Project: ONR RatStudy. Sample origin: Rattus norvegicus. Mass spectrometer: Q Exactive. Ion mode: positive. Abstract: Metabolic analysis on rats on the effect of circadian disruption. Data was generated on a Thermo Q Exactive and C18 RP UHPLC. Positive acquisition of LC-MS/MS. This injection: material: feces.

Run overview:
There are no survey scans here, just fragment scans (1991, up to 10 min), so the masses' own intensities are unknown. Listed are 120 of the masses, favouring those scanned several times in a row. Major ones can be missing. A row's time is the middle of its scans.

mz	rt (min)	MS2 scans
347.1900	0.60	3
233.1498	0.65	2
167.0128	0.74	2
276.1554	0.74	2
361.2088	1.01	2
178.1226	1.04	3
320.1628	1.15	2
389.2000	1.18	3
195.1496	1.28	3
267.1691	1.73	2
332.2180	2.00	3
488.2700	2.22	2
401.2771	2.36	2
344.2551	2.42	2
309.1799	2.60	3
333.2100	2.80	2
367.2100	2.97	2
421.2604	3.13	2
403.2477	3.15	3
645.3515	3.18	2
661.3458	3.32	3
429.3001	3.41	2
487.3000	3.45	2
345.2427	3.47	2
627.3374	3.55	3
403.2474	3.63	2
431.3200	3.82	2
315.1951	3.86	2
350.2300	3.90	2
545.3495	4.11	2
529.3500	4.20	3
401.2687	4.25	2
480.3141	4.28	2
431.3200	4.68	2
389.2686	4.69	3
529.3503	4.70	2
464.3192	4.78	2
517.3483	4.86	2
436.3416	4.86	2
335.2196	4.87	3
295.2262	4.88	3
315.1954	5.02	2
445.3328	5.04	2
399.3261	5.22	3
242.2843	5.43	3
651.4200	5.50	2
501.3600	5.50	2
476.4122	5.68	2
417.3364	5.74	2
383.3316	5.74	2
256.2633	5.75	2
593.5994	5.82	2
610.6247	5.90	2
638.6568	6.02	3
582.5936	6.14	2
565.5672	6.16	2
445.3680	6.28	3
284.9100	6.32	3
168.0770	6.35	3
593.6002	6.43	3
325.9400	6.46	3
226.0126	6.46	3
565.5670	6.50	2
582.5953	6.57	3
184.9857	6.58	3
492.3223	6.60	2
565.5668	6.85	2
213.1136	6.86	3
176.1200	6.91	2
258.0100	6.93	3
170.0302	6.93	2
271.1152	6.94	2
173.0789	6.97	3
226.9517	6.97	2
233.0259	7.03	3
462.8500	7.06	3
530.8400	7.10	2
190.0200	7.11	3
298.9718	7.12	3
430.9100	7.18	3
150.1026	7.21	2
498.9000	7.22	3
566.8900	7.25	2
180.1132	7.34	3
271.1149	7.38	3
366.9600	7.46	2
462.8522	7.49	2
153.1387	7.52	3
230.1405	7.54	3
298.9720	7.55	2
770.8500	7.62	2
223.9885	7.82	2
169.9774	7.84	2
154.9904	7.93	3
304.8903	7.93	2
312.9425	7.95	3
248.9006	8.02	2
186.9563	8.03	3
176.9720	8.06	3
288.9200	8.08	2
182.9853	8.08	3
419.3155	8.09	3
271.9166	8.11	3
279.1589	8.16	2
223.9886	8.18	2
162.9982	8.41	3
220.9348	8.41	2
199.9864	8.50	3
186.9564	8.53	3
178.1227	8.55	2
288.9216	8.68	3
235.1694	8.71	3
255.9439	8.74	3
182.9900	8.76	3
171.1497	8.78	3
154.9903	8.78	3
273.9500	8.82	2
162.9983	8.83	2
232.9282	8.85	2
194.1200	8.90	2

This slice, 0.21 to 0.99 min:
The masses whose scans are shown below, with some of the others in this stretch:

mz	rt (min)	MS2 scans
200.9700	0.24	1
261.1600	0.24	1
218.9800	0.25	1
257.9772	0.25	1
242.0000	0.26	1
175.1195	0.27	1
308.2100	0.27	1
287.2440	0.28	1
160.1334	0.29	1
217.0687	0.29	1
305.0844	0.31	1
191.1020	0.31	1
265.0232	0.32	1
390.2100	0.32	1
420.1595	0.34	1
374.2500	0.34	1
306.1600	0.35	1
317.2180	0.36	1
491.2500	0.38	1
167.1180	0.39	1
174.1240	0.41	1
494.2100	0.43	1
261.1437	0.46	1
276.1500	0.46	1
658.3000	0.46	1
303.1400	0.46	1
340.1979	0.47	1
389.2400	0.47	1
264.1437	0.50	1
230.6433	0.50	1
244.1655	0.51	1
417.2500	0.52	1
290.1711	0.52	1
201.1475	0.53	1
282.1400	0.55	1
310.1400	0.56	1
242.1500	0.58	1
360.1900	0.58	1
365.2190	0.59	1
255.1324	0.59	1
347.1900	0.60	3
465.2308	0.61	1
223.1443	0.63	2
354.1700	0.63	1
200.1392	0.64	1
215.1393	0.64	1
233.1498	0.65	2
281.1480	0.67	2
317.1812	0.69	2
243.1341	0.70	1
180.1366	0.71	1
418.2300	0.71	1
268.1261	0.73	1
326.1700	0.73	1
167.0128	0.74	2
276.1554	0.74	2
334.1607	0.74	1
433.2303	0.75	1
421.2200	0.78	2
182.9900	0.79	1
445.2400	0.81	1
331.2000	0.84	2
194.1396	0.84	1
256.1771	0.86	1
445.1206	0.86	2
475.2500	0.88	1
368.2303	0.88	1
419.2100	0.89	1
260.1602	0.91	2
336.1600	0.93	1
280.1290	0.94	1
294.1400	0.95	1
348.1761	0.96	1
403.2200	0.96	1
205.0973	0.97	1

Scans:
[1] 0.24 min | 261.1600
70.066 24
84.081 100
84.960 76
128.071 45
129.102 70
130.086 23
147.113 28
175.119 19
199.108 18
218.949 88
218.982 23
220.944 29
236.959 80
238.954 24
Small ions: 84.081 C5H10N+, 70.066 C4H8N+. Often a marker: 84.081 (lysine or pipecolate immonium), 70.066 (proline immonium); isomers are possible.

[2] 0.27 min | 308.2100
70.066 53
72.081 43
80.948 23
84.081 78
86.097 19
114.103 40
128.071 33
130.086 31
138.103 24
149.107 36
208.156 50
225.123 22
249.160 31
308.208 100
Candidate ion formulas, none certain: C15H26N5O2+, score 0.65. Top candidate: [M+H]+ of C15H25N5O2. If C15H26N5O2+: peaks explained: 249.160 C14H21N2O2+, 208.156 C10H18N5+, 149.107 C9H13N2+, 138.103 C7H12N3+, 130.086 C6H12NO2+, 128.071 C6H10NO2+, 114.103 C5H12N3+, 86.097 C5H12N+, 84.081 C5H10N+, 72.081 C4H10N+, 70.066 C4H8N+.

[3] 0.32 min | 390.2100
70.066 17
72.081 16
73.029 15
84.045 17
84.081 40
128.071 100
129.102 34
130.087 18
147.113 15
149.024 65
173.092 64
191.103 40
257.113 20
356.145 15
Small ions: 84.081 C5H10N+, 84.045 C4H6NO+, 73.029 C3H5O2+, 72.081 C4H10N+, 70.066 C4H8N+. Often a marker: 84.081 (lysine or pipecolate immonium), 84.045 (glutamate or glutamine fragment), 70.066 (proline immonium); isomers are possible.

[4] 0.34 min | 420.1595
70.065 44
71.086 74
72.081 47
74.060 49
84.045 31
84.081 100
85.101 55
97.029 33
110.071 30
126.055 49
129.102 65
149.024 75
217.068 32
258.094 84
Candidate ion formulas, none certain: C20H26N3O5S+, score 0.51. Top candidate: [M+H]+ of C20H25N3O5S. If C20H26N3O5S+: fragments: 258.094 C15H16NOS+, 217.068 C13H13OS+, 149.024 C8H5O3+, 129.102 C6H13N2O+, 126.055 C6H8NO2+, 110.071 C5H8N3+, 97.029 C5H5O2+, 85.101 C6H13+, 84.081 C5H10N+, 84.045 C4H6NO+, 74.060 C3H8NO+, 72.081 C4H10N+, 71.086 C5H11+, 70.065 C4H8N+.

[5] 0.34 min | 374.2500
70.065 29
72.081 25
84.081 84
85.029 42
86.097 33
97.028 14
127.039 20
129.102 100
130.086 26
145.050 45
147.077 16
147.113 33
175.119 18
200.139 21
Small ions: 147.113 C6H15N2O2+, 86.097 C5H12N+, 85.029 C4H5O2+, 84.081 C5H10N+, 72.081 C4H10N+, 70.065 C4H8N+. Often a marker: 86.097 (leucine or isoleucine immonium), 84.081 (lysine or pipecolate immonium), 70.065 (proline immonium); isomers are possible.

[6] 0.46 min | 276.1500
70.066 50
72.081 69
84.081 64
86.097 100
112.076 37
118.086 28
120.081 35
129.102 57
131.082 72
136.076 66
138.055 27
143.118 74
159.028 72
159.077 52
Small ions: 131.082 C5H11N2O2+, 120.081 C8H10N+, 86.097 C5H12N+, 84.081 C5H10N+, 72.081 C4H10N+, 70.066 C4H8N+. Often a marker: 120.081 (phenylalanine immonium), 86.097 (leucine or isoleucine immonium), 84.081 (lysine or pipecolate immonium); isomers are possible.

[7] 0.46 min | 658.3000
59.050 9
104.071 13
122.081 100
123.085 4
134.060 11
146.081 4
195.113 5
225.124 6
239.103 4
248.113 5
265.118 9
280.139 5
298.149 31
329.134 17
Small ions: 122.081 C4H12NO3+, 104.071 C4H10NO2+, 59.050 C3H7O+.

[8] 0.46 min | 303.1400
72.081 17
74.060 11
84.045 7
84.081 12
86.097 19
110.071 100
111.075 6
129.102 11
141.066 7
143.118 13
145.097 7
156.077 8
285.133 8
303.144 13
Small ions: 86.097 C5H12N+, 84.081 C5H10N+, 84.045 C4H6NO+, 74.060 C3H8NO+, 72.081 C4H10N+. Often a marker: 86.097 (leucine or isoleucine immonium); isomers are possible.

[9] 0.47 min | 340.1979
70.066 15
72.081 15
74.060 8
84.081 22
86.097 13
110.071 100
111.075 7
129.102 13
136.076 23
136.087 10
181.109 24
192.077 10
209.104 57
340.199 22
Likely formula C15H25N5O4 ([M+H]+, ion C15H26N5O4+). Confidence 0.94.
Candidates for C15H25N5O4 [M+H]+, with the chance of each:
- 0.09 CCC(C)C(NC(=O)C(Cc1cnc[nH]1)NC(=O)C(C)N)C(=O)O
- 0.04 CC(C)CC(NC(=O)C(Cc1cnc[nH]1)NC(=O)C(C)N)C(=O)O
- 0.87 other
Peak formulas, by exact mass:
- 70.066 C4H8N+
- 72.081 C4H10N+
- 74.060 C3H8NO+
- 84.081 C5H10N+
- 86.097 C5H12N+
- 110.071 C5H8N3+
- 129.102 C6H13N2O+
- 136.076 C8H10NO+
- 136.087 C7H10N3+
- 181.109 C8H13N4O+ loss of C7H13NO3
- 192.077 C9H10N3O2+ loss of C6H16N2O2
- 209.104 C9H13N4O2+ loss of C6H13NO2
- 340.199 precursor

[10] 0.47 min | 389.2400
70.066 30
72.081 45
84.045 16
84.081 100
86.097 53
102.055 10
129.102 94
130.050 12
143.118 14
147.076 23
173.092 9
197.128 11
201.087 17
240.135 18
Likely formula C17H32N4O6 ([M+H]+, ion C17H33N4O6+). Confidence 0.95.
Candidates for C17H32N4O6 [M+H]+, with the chance of each:
- 0.08 Lys-Glu-Ile, CCC(C)C(NC(=O)C(CCC(=O)O)NC(=O)C(N)CCCCN)C(=O)O
- 0.08 Lys-Glu-Leu, CC(C)CC(NC(=O)C(CCC(=O)O)NC(=O)C(N)CCCCN)C(=O)O
- 0.84 other
Peak formulas, by exact mass:
- 70.066 C4H8N+
- 72.081 C4H10N+
- 84.045 C4H6NO+
- 84.081 C5H10N+
- 86.097 C5H12N+
- 102.055 C4H8NO2+
- 129.102 C6H13N2O+
- 130.050 C5H8NO3+
- 143.118 C7H15N2O+
- 147.076 C5H11N2O3+
- 173.092 C7H13N2O3+
- 197.128 C10H17N2O2+ loss of C7H16N2O4
- 201.087 C8H13N2O4+ loss of C9H20N2O2
- 240.135 C11H18N3O3+ loss of C6H15NO3

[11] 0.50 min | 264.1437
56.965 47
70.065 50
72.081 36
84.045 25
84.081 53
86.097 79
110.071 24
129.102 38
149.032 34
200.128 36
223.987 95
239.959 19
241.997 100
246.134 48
Likely formula C11H21NO6 ([M+H]+, ion C11H22NO6+). This scan alone may not settle the call. Confidence 0.81.
Candidates for C11H21NO6 [M+H]+, with the chance of each:
- 0.16 CC(C)CC(NCC(=O)C(O)C(O)CO)C(=O)O
- 0.04 CC(C)CC(NCC1(O)OCC(O)C1O)C(=O)O (in silico)
- 0.80 other
Peak formulas, by exact mass:
- 70.065 C4H8N+ loss of C7H14O6
- 72.081 C4H10N+ loss of C7H12O6
- 84.045 C4H6NO+ loss of C7H16O5
- 84.081 C5H10N+ loss of C6H12O6
- 86.097 C5H12N+ loss of C6H10O6
- 200.128 C10H18NO3+ loss of CH2O2 + H2O
- 246.134 C11H20NO5+ loss of H2O

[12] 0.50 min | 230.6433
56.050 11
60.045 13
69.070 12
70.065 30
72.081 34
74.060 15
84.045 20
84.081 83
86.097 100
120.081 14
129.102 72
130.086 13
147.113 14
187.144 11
Unassigned.

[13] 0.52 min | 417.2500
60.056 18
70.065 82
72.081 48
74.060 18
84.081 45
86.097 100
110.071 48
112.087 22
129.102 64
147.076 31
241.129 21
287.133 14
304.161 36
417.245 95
Candidate ion formulas, none certain: C22H33N4O4+, score 0.09. Small ions: 147.076 C5H11N2O3+, 86.097 C5H12N+, 84.081 C5H10N+, 74.060 C3H8NO+, 72.081 C4H10N+, 70.065 C4H8N+. Often a marker: 86.097 (leucine or isoleucine immonium), 84.081 (lysine or pipecolate immonium), 70.065 (proline immonium); isomers are possible.

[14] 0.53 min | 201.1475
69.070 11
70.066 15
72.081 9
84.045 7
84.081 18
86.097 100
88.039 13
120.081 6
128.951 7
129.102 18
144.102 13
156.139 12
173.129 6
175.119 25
Small ions: 69.070 C5H9+.

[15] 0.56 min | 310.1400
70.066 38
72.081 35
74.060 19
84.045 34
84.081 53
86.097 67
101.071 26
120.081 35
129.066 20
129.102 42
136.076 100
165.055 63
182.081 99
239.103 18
Tentatively Gln-Tyr, NC(=O)CCC(N)C(=O)NC(Cc1ccc(O)cc1)C(=O)O or a related isomer (C14H19N3O5, [M+H]+). Confidence 0.62.
Peak formulas, by exact mass:
- 70.066 C4H8N+
- 72.081 C4H10N+
- 74.060 C3H8NO+
- 84.045 C4H6NO+
- 84.081 C5H10N+
- 86.097 C5H12N+
- 101.071 C4H9N2O+
- 120.081 C8H10N+ loss of C6H10N2O5
- 129.066 C5H9N2O2+ loss of C9H11NO3
- 129.102 C6H13N2O+ loss of C8H7NO4
- 136.076 C8H10NO+ loss of C6H10N2O4
- 165.055 C9H9O3+ loss of C5H11N3O2
- 182.081 C9H12NO3+ loss of C5H8N2O2
- 239.103 C11H15N2O4+ loss of C3H5NO

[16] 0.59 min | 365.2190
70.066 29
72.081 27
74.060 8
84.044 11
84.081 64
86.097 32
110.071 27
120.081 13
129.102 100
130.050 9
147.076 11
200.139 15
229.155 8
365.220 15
Likely formula C18H28N4O4 ([M+H]+, ion C18H29N4O4+). Confidence 0.96.
Candidates for C18H28N4O4 [M+H]+, with the chance of each:
- 0.05 Ala-Lys-Phe, CC(N)C(=O)NC(CCCCN)C(=O)NC(Cc1ccccc1)C(=O)O
- 0.05 Lys-Ala-Phe, CC(NC(=O)C(N)CCCCN)C(=O)NC(Cc1ccccc1)C(=O)O
- 0.04 Phe-Ala-Lys, CC(NC(=O)C(N)Cc1ccccc1)C(=O)NC(CCCCN)C(=O)O
- 0.03 alanylphenylalanyllysine, CC(N)C(=O)NC(Cc1ccccc1)C(=O)NC(CCCCN)C(=O)O
- 0.83 other
Peak formulas, by exact mass:
- 70.066 C4H8N+
- 72.081 C4H10N+
- 74.060 C3H8NO+
- 84.044 C4H6NO+
- 84.081 C5H10N+
- 86.097 C5H12N+
- 110.071 C5H8N3+
- 120.081 C8H10N+
- 129.102 C6H13N2O+
- 130.050 C5H8NO3+
- 147.076 C5H11N2O3+
- 200.139 C9H18N3O2+ loss of C9H11NO2
- 229.155 C11H21N2O3+ loss of C7H8N2O
- 365.220 precursor

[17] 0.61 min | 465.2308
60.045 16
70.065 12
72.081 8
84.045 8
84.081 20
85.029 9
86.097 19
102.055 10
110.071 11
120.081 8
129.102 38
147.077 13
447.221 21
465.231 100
Precursor loses H2O to 447.221. Small ions: 120.081 C8H10N+, 102.055 C4H8NO2+, 86.097 C5H12N+, 85.029 C4H5O2+, 84.081 C5H10N+, 84.045 C4H6NO+, 72.081 C4H10N+, 70.065 C4H8N+, 60.045 C2H6NO+. Often a marker: 120.081 (phenylalanine immonium), 86.097 (leucine or isoleucine immonium), 84.081 (lysine or pipecolate immonium); isomers are possible.

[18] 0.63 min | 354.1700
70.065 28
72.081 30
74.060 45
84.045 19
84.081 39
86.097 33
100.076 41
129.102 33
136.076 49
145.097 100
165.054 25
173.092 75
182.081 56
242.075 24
Small ions: 145.097 C6H13N2O2+, 86.097 C5H12N+, 84.081 C5H10N+, 84.045 C4H6NO+, 74.060 C3H8NO+, 72.081 C4H10N+, 70.065 C4H8N+. Often a marker: 86.097 (leucine or isoleucine immonium), 84.081 (lysine or pipecolate immonium), 84.045 (glutamate or glutamine fragment); isomers are possible.

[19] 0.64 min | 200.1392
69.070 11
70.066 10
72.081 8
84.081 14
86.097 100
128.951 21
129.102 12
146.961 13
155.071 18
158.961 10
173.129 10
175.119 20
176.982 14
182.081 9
Best ion formula, uncertain: C9H18N3O2+. Confidence 0.53.
Peak formulas, by exact mass:
- 69.070 C5H9+ loss of C4H9N3O2
- 70.066 C4H8N+ loss of C5H10N2O2
- 72.081 C4H10N+ loss of C5H8N2O2
- 84.081 C5H10N+ loss of C4H8N2O2
- 86.097 C5H12N+ loss of C4H6N2O2
- 129.102 C6H13N2O+ loss of C3H5NO
- 173.129 C8H17N2O2+ loss of HCN

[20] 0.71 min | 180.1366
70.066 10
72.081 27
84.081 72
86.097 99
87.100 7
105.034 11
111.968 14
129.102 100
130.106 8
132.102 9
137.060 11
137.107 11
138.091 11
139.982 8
Small ions: 137.107 C8H13N2+, 86.097 C5H12N+, 84.081 C5H10N+, 72.081 C4H10N+, 70.066 C4H8N+. Often a marker: 86.097 (leucine or isoleucine immonium), 84.081 (lysine or pipecolate immonium); isomers are possible.

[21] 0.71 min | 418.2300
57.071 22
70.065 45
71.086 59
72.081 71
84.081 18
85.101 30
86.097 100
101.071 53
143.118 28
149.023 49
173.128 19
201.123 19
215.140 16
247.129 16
Small ions: 101.071 C4H9N2O+, 86.097 C5H12N+, 85.101 C6H13+, 84.081 C5H10N+, 72.081 C4H10N+, 71.086 C5H11+, 70.065 C4H8N+, 57.071 C4H9+. Often a marker: 86.097 (leucine or isoleucine immonium), 84.081 (lysine or pipecolate immonium), 70.065 (proline immonium); isomers are possible.

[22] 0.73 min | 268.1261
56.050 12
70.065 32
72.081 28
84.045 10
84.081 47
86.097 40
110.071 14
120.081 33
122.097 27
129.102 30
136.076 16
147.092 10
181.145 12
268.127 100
Likely formula C10H19N3O4 ([M+Na]+, ion C10H19N3NaO4+). Confidence 0.88. Class: Carboxylic acids and derivatives. This ion alone may not settle the call.
Peak formulas, by exact mass:
- 56.050 C3H6N+
- 70.065 C4H8N+ loss of C6H11N2NaO4
- 72.081 C4H10N+ loss of C6H9N2NaO4
- 84.045 C4H6NO+ loss of C6H13N2NaO3
- 84.081 C5H10N+ loss of C5H9N2NaO4
- 86.097 C5H12N+ loss of C5H7N2NaO4
- 110.071 C5H8N3+ loss of C5H11NaO4
- 120.081 C8H10N+
- 122.097 C8H12N+ loss of C2H7N2NaO4
- 129.102 C6H13N2O+ loss of C4H6NNaO3
- 136.076 C8H10NO+
- 147.092 C9H11N2+
- 268.127 precursor

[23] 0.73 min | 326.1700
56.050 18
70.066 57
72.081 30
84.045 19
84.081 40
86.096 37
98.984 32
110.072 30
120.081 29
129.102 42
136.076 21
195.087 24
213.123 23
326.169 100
Best ion formula, uncertain: C13H25N3NaO5+. Confidence 0.80.
Peak formulas, by exact mass:
- 56.050 C3H6N+
- 70.066 C4H8N+
- 72.081 C4H10N+
- 84.045 C4H6NO+
- 84.081 C5H10N+
- 86.096 C5H12N+
- 110.072 C5H8N3+
- 120.081 C8H10N+
- 129.102 C6H13N2O+ loss of C7H12NNaO4
- 136.076 C8H10NO+
- 213.123 C10H17N2O3+ loss of C3H8NNaO2
- 326.169 precursor

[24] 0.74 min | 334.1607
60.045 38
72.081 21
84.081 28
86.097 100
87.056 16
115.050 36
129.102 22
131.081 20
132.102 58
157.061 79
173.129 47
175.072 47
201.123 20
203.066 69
Tentatively Ser-Asp-Leu, CC(C)CC(NC(=O)C(CC(=O)O)NC(=O)C(N)CO)C(=O)O or a related isomer (C13H23N3O7, [M+H]+). Confidence 0.51.
Candidates for C13H23N3O7 [M+H]+, with the chance of each:
- 0.22 Ser-Asp-Leu, CC(C)CC(NC(=O)C(CC(=O)O)NC(=O)C(N)CO)C(=O)O
- 0.08 Ser-Asp-Ile, CCC(C)C(NC(=O)C(CC(=O)O)NC(=O)C(N)CO)C(=O)O
- 0.70 other
Peak formulas, by exact mass:
- 60.045 C2H6NO+
- 72.081 C4H10N+
- 84.081 C5H10N+
- 86.097 C5H12N+
- 87.056 C3H7N2O+
- 115.050 C4H7N2O2+
- 129.102 C6H13N2O+
- 131.081 C5H11N2O2+
- 132.102 C6H14NO2+
- 157.061 C6H9N2O3+ loss of C7H15NO4
- 173.129 C8H17N2O2+ loss of C5H7NO5
- 175.072 C6H11N2O4+ loss of C7H13NO3
- 201.123 C9H17N2O3+ loss of C4H7NO4
- 203.066 C7H11N2O5+ loss of C6H13NO2

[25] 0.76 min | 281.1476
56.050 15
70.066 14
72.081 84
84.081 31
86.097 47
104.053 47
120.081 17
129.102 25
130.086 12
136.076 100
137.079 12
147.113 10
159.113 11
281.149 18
Best ion formula, uncertain: C14H21N2O4+. This scan alone may not settle the call. Confidence 0.65.
Candidates for C14H20N2O4 [M+H]+, with the chance of each:
- 0.09 Val-Tyr, CC(C)C(N)C(=O)NC(Cc1ccc(O)cc1)C(=O)O
- 0.04 CCCC(N)C(=O)NC(Cc1ccc(O)cc1)C(=O)O
- 0.87 other
Peak formulas, by exact mass:
- 56.050 C3H6N+
- 70.066 C4H8N+
- 72.081 C4H10N+
- 84.081 C5H10N+ loss of C9H11NO4
- 86.097 C5H12N+ loss of C9H9NO4
- 120.081 C8H10N+ loss of C6H11NO4
- 129.102 C6H13N2O+ loss of C8H8O3
- 130.086 C6H12NO2+ loss of C8H9NO2
- 136.076 C8H10NO+ loss of C6H11NO3
- 147.113 C6H15N2O2+ loss of C8H6O2
- 159.113 C7H15N2O2+ loss of C7H6O2
- 281.149 precursor

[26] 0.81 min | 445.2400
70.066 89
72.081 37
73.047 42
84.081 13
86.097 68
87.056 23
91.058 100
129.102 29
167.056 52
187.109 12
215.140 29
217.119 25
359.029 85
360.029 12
Small ions: 87.056 C3H7N2O+, 86.097 C5H12N+, 84.081 C5H10N+, 72.081 C4H10N+, 70.066 C4H8N+. Often a marker: 86.097 (leucine or isoleucine immonium), 70.066 (proline immonium); isomers are possible.

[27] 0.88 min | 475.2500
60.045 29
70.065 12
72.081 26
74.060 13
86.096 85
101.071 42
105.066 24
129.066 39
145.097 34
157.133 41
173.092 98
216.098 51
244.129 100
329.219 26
Small ions: 145.097 C6H13N2O2+, 105.066 C3H9N2O2+, 101.071 C4H9N2O+, 86.096 C5H12N+, 74.060 C3H8NO+, 72.081 C4H10N+, 70.065 C4H8N+, 60.045 C2H6NO+. Often a marker: 86.096 (leucine or isoleucine immonium); isomers are possible.

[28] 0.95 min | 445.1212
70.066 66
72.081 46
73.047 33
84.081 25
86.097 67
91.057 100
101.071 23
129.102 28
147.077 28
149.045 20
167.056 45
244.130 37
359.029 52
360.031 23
Likely metal adduct ion. Confidence 0.94.

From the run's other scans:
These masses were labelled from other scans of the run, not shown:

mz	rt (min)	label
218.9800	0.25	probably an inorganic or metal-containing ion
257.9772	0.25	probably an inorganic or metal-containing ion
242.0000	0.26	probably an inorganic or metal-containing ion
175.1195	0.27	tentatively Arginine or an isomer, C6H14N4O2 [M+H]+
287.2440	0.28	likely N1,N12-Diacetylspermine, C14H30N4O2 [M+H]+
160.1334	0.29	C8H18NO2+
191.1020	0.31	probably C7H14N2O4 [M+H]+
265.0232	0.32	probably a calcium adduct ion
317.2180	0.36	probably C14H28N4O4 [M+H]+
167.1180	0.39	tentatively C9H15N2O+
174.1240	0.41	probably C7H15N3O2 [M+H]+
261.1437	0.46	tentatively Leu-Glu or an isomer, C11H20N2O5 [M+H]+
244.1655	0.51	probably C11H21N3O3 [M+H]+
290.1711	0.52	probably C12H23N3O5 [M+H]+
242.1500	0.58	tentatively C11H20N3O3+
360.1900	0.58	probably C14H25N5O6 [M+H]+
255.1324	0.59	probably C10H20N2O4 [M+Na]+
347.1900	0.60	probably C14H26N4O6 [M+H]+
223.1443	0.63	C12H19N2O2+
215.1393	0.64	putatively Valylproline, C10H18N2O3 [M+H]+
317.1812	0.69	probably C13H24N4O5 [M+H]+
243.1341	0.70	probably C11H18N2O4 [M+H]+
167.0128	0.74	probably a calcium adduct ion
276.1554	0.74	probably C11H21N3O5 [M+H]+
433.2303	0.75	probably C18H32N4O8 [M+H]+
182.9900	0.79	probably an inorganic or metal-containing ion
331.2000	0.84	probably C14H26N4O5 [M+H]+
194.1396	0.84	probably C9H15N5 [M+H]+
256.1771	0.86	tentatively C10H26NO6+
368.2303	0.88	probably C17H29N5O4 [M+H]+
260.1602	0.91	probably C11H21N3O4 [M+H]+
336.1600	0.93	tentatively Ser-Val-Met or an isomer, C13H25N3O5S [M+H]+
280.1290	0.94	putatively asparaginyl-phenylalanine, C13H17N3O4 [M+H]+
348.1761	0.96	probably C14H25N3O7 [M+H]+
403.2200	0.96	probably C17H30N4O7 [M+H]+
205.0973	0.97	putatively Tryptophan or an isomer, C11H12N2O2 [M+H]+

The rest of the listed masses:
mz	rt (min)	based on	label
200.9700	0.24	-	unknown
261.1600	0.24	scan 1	unknown
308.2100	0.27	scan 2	unknown
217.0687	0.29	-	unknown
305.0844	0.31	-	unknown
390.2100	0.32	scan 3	unknown
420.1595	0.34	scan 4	unknown
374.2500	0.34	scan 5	unknown
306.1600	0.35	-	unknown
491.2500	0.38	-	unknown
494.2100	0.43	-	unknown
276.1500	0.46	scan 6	unknown
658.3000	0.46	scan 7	unknown
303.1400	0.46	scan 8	unknown
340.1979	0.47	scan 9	probably C15H25N5O4 [M+H]+
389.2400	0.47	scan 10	probably C17H32N4O6 [M+H]+
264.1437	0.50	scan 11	probably C11H21NO6 [M+H]+
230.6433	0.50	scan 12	unknown
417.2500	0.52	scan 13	unknown
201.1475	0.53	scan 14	unknown
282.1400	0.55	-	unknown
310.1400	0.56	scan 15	tentatively Gln-Tyr or an isomer, C14H19N3O5 [M+H]+
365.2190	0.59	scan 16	probably C18H28N4O4 [M+H]+
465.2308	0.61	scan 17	unknown
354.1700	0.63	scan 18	unknown
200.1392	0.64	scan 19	tentatively C9H18N3O2+
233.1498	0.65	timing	probably [M+H]+ of the molecule that gives 255.1324 (C10H20N2O4)
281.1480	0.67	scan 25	tentatively C14H21N2O4+
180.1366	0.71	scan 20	unknown
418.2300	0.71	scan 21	unknown
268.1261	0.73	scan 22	probably C10H19N3O4 [M+Na]+
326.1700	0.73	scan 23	tentatively C13H25N3NaO5+
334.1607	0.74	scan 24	tentatively Ser-Asp-Leu or an isomer, C13H23N3O7 [M+H]+
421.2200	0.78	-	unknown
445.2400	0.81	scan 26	unknown
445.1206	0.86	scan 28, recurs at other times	probably a metal adduct ion (perhaps background, or a peak's tail)
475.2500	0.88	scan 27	unknown
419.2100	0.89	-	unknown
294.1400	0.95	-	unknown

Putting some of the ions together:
- At 0.59 min, 2 masses probably come from one molecule, C10H20N2O4: 255.1324 [M+Na]+ and 233.1498 [M+H]+.